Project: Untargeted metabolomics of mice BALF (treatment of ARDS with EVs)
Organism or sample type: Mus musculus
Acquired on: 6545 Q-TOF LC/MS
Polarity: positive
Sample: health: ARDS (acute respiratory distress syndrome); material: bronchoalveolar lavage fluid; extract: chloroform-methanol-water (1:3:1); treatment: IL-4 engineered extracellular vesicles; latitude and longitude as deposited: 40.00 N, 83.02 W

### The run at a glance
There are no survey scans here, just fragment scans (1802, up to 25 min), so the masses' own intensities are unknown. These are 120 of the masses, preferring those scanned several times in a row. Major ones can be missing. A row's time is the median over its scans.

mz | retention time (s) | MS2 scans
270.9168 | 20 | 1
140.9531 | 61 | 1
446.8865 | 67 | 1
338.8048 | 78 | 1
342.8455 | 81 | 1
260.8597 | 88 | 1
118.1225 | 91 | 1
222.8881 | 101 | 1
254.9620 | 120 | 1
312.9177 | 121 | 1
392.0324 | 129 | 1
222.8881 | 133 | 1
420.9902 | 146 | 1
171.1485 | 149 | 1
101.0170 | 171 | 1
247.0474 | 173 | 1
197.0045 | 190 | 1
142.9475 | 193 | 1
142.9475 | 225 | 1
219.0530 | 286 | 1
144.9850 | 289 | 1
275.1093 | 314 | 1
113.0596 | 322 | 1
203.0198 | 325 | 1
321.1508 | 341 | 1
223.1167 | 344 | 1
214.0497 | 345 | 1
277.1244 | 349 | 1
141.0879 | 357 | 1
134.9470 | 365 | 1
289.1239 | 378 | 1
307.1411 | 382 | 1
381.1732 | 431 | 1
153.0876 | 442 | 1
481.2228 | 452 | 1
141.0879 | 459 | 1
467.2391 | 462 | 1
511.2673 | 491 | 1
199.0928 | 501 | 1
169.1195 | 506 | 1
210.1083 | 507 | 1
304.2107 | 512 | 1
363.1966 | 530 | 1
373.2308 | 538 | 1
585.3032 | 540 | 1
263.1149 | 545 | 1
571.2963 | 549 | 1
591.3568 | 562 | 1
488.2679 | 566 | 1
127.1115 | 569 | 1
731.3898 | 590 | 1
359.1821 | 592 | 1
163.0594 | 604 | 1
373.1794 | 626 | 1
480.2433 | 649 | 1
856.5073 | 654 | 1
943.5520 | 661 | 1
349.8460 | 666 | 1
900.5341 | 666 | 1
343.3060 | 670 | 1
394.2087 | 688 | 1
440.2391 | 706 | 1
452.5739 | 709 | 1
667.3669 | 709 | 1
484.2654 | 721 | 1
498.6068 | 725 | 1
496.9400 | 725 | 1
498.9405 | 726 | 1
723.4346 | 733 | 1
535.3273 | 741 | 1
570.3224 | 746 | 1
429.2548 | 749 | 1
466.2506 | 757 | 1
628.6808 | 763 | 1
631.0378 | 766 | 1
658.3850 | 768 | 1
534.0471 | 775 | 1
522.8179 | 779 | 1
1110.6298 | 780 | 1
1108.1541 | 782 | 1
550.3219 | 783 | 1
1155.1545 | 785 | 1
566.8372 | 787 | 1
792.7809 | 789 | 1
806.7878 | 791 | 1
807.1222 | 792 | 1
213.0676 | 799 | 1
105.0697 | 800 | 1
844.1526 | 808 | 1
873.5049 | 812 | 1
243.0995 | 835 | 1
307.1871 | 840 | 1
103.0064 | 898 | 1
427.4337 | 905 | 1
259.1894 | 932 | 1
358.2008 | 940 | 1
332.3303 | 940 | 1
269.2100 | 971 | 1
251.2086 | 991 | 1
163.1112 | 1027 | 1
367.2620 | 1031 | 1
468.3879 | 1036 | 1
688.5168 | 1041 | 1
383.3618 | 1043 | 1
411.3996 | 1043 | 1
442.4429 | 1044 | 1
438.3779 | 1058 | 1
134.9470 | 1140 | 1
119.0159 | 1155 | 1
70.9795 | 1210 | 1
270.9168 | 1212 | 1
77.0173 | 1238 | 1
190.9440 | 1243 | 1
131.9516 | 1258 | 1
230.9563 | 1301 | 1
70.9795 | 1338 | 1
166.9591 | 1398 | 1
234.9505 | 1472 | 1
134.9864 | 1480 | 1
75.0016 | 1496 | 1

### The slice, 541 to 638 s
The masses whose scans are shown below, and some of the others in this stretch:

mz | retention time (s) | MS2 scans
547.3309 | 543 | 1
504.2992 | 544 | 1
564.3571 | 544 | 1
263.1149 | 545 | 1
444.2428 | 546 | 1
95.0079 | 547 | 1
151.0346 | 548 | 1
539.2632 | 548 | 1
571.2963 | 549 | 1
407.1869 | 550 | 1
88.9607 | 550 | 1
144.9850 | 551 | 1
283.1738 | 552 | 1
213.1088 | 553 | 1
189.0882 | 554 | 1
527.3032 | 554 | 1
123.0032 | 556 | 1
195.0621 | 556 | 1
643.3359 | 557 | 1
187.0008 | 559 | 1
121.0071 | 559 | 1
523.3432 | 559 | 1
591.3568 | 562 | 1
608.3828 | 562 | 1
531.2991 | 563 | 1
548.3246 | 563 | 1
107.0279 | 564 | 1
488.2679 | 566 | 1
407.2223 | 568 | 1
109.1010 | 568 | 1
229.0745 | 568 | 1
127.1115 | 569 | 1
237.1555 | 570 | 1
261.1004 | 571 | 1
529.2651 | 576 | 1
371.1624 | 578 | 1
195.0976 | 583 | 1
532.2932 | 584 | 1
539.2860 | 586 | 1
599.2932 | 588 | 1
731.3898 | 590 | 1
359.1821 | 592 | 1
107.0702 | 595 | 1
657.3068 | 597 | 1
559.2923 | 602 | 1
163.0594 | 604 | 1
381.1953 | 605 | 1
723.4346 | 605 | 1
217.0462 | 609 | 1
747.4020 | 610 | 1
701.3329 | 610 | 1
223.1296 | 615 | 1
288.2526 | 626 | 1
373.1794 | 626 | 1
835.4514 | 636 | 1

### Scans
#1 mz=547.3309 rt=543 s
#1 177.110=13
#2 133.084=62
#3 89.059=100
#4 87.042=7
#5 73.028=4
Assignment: [M+H]+ of C24H50O13; best candidate, uncertain: dodecaethylene glycol, OCCOCCOCCOCCOCCOCCOCCOCCOCCOCCOCCOCCO. Another ion of the same compound would help confirm this. (p = 0.57).
Fragment ions: 73.028: C3H5O2+; 89.059: C4H9O2+; 133.084: C6H13O3+

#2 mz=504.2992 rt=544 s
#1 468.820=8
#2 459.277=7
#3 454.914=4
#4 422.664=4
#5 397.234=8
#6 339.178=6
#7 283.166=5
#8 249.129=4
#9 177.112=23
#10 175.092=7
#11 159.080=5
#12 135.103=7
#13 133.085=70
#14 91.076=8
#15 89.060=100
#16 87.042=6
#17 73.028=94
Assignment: Ion C21H46NO12+, likely [M+NH4]+ of C21H42O12; structure open. (p = 0.91).
Fragment ions: 73.028: C3H5O2+; 89.060: C4H9O2+; 133.085: C6H13O3+; 159.080: C11H11O+; 177.112: C8H17O4+; 459.277: C20H43O11+

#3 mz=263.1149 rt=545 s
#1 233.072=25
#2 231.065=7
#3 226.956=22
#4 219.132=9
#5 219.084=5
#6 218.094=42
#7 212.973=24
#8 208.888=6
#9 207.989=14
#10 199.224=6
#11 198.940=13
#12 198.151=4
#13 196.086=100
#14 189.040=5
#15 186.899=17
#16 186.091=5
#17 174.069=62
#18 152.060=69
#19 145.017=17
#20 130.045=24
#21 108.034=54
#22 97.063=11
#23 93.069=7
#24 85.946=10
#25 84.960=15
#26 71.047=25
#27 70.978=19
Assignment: Losses from the precursor: CH3NO to 218.094. Formula: undetermined. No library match.

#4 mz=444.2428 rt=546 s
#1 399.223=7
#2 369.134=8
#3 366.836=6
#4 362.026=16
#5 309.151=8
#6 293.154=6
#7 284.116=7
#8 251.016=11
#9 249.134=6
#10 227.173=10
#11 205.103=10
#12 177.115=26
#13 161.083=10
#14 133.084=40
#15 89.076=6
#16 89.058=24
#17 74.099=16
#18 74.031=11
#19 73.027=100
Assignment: Formula: undetermined. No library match.

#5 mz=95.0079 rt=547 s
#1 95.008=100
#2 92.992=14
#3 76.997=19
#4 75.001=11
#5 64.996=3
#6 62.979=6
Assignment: Losses from the precursor: H2O to 76.997, HF to 75.001. Formula: undetermined. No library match.

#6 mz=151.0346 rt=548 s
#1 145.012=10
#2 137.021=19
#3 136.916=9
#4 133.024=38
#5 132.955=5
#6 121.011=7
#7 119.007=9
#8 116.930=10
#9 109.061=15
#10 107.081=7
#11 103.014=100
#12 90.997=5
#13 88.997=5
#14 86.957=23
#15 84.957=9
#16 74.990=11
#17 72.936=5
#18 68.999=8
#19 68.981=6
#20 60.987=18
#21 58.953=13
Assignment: Ion formula probably C3H7N2O5+. (p = 0.57).
Fragment ions: 103.014: C2H3N2O3+; 119.007: C2H3N2O4+; 133.024: C3H5N2O4+

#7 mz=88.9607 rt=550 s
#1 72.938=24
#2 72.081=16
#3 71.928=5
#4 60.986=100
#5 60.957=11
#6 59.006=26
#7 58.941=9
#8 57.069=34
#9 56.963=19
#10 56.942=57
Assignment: Likely inorganic or metal-containing ion. (p = 0.80)

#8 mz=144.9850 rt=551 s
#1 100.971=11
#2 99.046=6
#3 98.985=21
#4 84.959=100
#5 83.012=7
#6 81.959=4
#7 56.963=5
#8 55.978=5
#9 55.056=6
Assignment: Likely inorganic or metal-containing ion. (p = 0.80)

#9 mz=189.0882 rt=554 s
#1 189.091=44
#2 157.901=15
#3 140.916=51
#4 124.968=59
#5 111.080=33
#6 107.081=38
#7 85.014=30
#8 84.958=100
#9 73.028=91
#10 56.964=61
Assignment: Formula: undetermined. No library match.

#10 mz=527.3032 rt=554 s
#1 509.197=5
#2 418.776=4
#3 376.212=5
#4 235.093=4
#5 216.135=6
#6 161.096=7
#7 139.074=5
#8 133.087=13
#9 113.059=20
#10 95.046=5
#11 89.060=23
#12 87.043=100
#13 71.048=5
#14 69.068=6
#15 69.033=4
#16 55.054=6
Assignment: Ion formula probably C24H47O12+. (p = 0.58).
Fragment ions: 55.054: C4H7+; 69.033: C4H5O+; 87.043: C4H7O2+; 89.060: C4H9O2+; 113.059: C6H9O2+; 139.074: C8H11O2+; 161.096: C11H13O+

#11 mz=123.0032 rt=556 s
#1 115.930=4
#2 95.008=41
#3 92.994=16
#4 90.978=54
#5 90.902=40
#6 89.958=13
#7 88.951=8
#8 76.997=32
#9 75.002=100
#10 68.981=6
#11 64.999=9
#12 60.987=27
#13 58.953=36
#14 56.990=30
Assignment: Losses from the precursor: CO to 95.008, CH2O2 to 76.997. Formula: undetermined. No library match.

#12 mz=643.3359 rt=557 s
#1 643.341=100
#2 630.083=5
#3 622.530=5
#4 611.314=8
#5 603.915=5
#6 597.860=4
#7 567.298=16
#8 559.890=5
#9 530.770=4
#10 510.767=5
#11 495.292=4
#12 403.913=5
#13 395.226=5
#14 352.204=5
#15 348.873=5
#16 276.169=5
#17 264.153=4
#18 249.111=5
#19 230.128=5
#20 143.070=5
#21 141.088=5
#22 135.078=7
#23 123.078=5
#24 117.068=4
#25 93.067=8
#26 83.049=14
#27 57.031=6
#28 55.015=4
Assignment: Formula: undetermined. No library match.

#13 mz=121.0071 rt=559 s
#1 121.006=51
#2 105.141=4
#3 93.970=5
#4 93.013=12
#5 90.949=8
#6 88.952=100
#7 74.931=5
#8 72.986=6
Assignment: Likely inorganic or metal-containing ion. This scan alone may not settle the call. (p = 0.78)

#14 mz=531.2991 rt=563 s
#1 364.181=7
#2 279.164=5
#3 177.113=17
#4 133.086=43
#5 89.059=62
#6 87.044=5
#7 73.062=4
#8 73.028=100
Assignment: Ion formula probably C23H47O13+. (p = 0.70).
Possible structures for C23H46O13 [M+H]+ (probability): O=C(O)CCOCCOCCOCCOCCOCCOCCOCCOCCOCCOCCO: 11%; O=COCCOCCOCCOCCOCCOCCOCCOCCOCCOCCOCCO (in silico): 7%; COC(=O)COCCOCCOCCOCCOCCOCCOCCOCCOCCOCCO: 6%; other: 76%
Fragment ions: 73.028: C3H5O2+; 87.044: C4H7O2+; 89.059: C4H9O2+; 133.086: C6H13O3+

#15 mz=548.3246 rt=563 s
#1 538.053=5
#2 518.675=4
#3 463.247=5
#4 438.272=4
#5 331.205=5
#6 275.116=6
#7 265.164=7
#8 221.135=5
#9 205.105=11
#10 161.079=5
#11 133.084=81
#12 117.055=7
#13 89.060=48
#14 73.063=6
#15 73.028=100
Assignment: Ion formula C23H50NO13+; adduct and structure open. This scan alone may not settle the call.

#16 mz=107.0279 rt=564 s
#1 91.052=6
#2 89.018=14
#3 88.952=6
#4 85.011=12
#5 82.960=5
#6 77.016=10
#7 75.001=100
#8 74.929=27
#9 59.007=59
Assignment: Losses from the precursor: H2O to 89.018, CH4O to 75.001. Formula: undetermined. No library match.

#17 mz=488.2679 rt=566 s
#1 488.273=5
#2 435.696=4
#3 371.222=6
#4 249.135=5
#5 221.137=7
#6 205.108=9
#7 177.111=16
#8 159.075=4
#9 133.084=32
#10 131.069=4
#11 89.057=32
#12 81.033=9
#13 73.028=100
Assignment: Ion formula probably C20H42NO12+. (p = 0.59).
Possible structures for C20H38O12 [M+NH4]+ (probability): O=COCCOCCOCCOCCOCCOCCOCCOCCOCCOC=O (in silico): 12%; O=C(O)CCOCCOCCOCCOCCOCCOCCOCCOCCC(=O)O: 7%; other: 81%
Fragment ions: 73.028: C3H5O2+; 81.033: C5H5O+; 133.084: C6H13O3+; 177.111: C8H17O4+; 221.137: C10H21O5+; 488.273: precursor

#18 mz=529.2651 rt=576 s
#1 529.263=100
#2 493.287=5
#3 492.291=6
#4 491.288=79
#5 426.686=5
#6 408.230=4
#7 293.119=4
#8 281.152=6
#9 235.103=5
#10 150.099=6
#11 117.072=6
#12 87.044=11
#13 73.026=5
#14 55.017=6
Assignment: Formula: undetermined. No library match.

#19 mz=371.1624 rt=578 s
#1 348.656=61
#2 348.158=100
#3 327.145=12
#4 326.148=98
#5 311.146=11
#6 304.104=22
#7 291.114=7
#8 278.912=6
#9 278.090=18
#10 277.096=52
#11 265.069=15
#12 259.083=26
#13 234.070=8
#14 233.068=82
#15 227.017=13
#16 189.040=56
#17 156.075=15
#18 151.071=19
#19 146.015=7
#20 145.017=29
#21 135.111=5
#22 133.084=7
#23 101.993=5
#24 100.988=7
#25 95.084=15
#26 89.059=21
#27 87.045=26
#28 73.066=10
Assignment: Formula: undetermined. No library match.

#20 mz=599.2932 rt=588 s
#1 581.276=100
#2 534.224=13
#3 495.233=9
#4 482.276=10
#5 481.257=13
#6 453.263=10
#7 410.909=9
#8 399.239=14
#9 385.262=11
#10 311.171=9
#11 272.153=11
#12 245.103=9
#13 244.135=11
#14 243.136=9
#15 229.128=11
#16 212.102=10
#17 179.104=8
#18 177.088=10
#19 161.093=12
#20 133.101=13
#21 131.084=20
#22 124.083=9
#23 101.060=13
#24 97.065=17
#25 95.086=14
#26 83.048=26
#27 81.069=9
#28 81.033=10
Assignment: Formula: undetermined. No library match.

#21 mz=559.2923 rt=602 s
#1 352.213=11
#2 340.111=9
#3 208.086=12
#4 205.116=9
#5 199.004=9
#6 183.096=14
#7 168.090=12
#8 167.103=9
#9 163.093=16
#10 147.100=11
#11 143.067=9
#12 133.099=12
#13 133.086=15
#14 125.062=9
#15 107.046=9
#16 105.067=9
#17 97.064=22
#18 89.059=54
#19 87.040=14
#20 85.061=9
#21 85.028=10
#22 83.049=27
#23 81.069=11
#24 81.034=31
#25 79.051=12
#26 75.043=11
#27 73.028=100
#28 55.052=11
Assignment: Formula: undetermined. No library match.

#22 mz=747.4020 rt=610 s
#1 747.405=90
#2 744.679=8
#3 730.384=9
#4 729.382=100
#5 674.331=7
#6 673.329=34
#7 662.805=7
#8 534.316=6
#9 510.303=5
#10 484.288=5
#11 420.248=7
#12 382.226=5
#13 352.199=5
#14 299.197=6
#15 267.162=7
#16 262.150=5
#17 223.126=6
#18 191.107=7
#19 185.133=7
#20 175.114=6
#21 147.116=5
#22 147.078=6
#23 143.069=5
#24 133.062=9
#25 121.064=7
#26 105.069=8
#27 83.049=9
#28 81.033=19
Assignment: Formula: undetermined. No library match.

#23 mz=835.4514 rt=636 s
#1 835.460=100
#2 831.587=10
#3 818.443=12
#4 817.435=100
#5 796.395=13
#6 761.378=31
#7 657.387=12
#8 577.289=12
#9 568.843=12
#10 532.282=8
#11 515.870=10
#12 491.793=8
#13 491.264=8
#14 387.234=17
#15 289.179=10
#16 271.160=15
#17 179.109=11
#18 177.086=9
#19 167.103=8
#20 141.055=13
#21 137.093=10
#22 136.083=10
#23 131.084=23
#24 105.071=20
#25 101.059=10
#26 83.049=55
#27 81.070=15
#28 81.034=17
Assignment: Formula: undetermined. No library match.

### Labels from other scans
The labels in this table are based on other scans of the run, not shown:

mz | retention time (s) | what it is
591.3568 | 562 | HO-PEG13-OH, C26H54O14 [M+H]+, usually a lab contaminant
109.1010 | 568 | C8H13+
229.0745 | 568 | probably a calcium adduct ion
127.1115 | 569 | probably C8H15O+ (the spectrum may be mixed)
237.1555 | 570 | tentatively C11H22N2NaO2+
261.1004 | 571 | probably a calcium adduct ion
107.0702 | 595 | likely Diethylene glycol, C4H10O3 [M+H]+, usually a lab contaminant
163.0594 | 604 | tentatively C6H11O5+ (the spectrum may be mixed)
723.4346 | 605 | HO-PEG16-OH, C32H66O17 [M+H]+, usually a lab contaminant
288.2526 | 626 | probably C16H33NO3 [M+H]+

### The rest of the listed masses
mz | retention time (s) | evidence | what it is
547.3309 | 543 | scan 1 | tentatively dodecaethylene glycol, C24H50O13 [M+H]+, usually a lab contaminant
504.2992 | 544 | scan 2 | probably C21H42O12 [M+NH4]+
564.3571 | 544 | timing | probably [M+NH4]+ of the molecule that gives 547.3309 (tentatively dodecaethylene glycol), usually a lab contaminant
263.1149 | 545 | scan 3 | unlabelled
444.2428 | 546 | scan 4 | unlabelled
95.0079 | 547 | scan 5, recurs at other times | unlabelled (perhaps background, or a peak's tail)
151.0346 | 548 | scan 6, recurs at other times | tentatively C3H7N2O5+ (perhaps background, or a peak's tail)
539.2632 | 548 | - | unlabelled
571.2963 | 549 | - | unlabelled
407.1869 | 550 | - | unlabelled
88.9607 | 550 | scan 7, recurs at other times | probably an inorganic or metal-containing ion (perhaps background, or a peak's tail)
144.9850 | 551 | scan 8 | probably an inorganic or metal-containing ion
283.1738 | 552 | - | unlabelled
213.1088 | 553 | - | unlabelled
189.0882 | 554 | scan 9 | unlabelled
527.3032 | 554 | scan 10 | tentatively C24H47O12+
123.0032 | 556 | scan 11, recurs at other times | unlabelled (perhaps background, or a peak's tail)
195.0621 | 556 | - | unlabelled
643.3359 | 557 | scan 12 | unlabelled
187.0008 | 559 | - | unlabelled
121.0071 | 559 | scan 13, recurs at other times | probably an inorganic or metal-containing ion (perhaps background, or a peak's tail)
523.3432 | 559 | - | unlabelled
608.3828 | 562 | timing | probably [M+NH4]+ of the molecule that gives 591.3568 (HO-PEG13-OH), usually a lab contaminant
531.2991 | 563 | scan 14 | tentatively C23H47O13+
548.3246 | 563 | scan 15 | probably C23H50NO13+
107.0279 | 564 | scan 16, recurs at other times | unlabelled (perhaps background, or a peak's tail)
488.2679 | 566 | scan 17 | tentatively C20H42NO12+
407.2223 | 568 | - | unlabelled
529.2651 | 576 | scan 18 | unlabelled
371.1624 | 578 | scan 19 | unlabelled
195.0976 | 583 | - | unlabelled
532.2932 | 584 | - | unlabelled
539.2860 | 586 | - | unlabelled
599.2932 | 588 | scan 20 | unlabelled
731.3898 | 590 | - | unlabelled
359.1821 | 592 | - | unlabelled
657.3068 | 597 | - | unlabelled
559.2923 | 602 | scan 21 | unlabelled
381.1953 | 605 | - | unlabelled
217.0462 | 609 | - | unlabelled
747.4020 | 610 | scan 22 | unlabelled
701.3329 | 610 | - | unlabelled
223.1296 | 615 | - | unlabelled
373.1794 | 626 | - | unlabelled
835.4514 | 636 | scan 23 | unlabelled

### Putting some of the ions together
- At 543 s, 2 masses probably come from one molecule, tentatively dodecaethylene glycol (C24H50O13), usually a lab contaminant: 547.3309 [M+H]+ and 564.3571 [M+NH4]+.
- At 562 s, 2 masses probably come from one molecule, HO-PEG13-OH (C26H54O14), usually a lab contaminant: 591.3568 [M+H]+ and 608.3828 [M+NH4]+.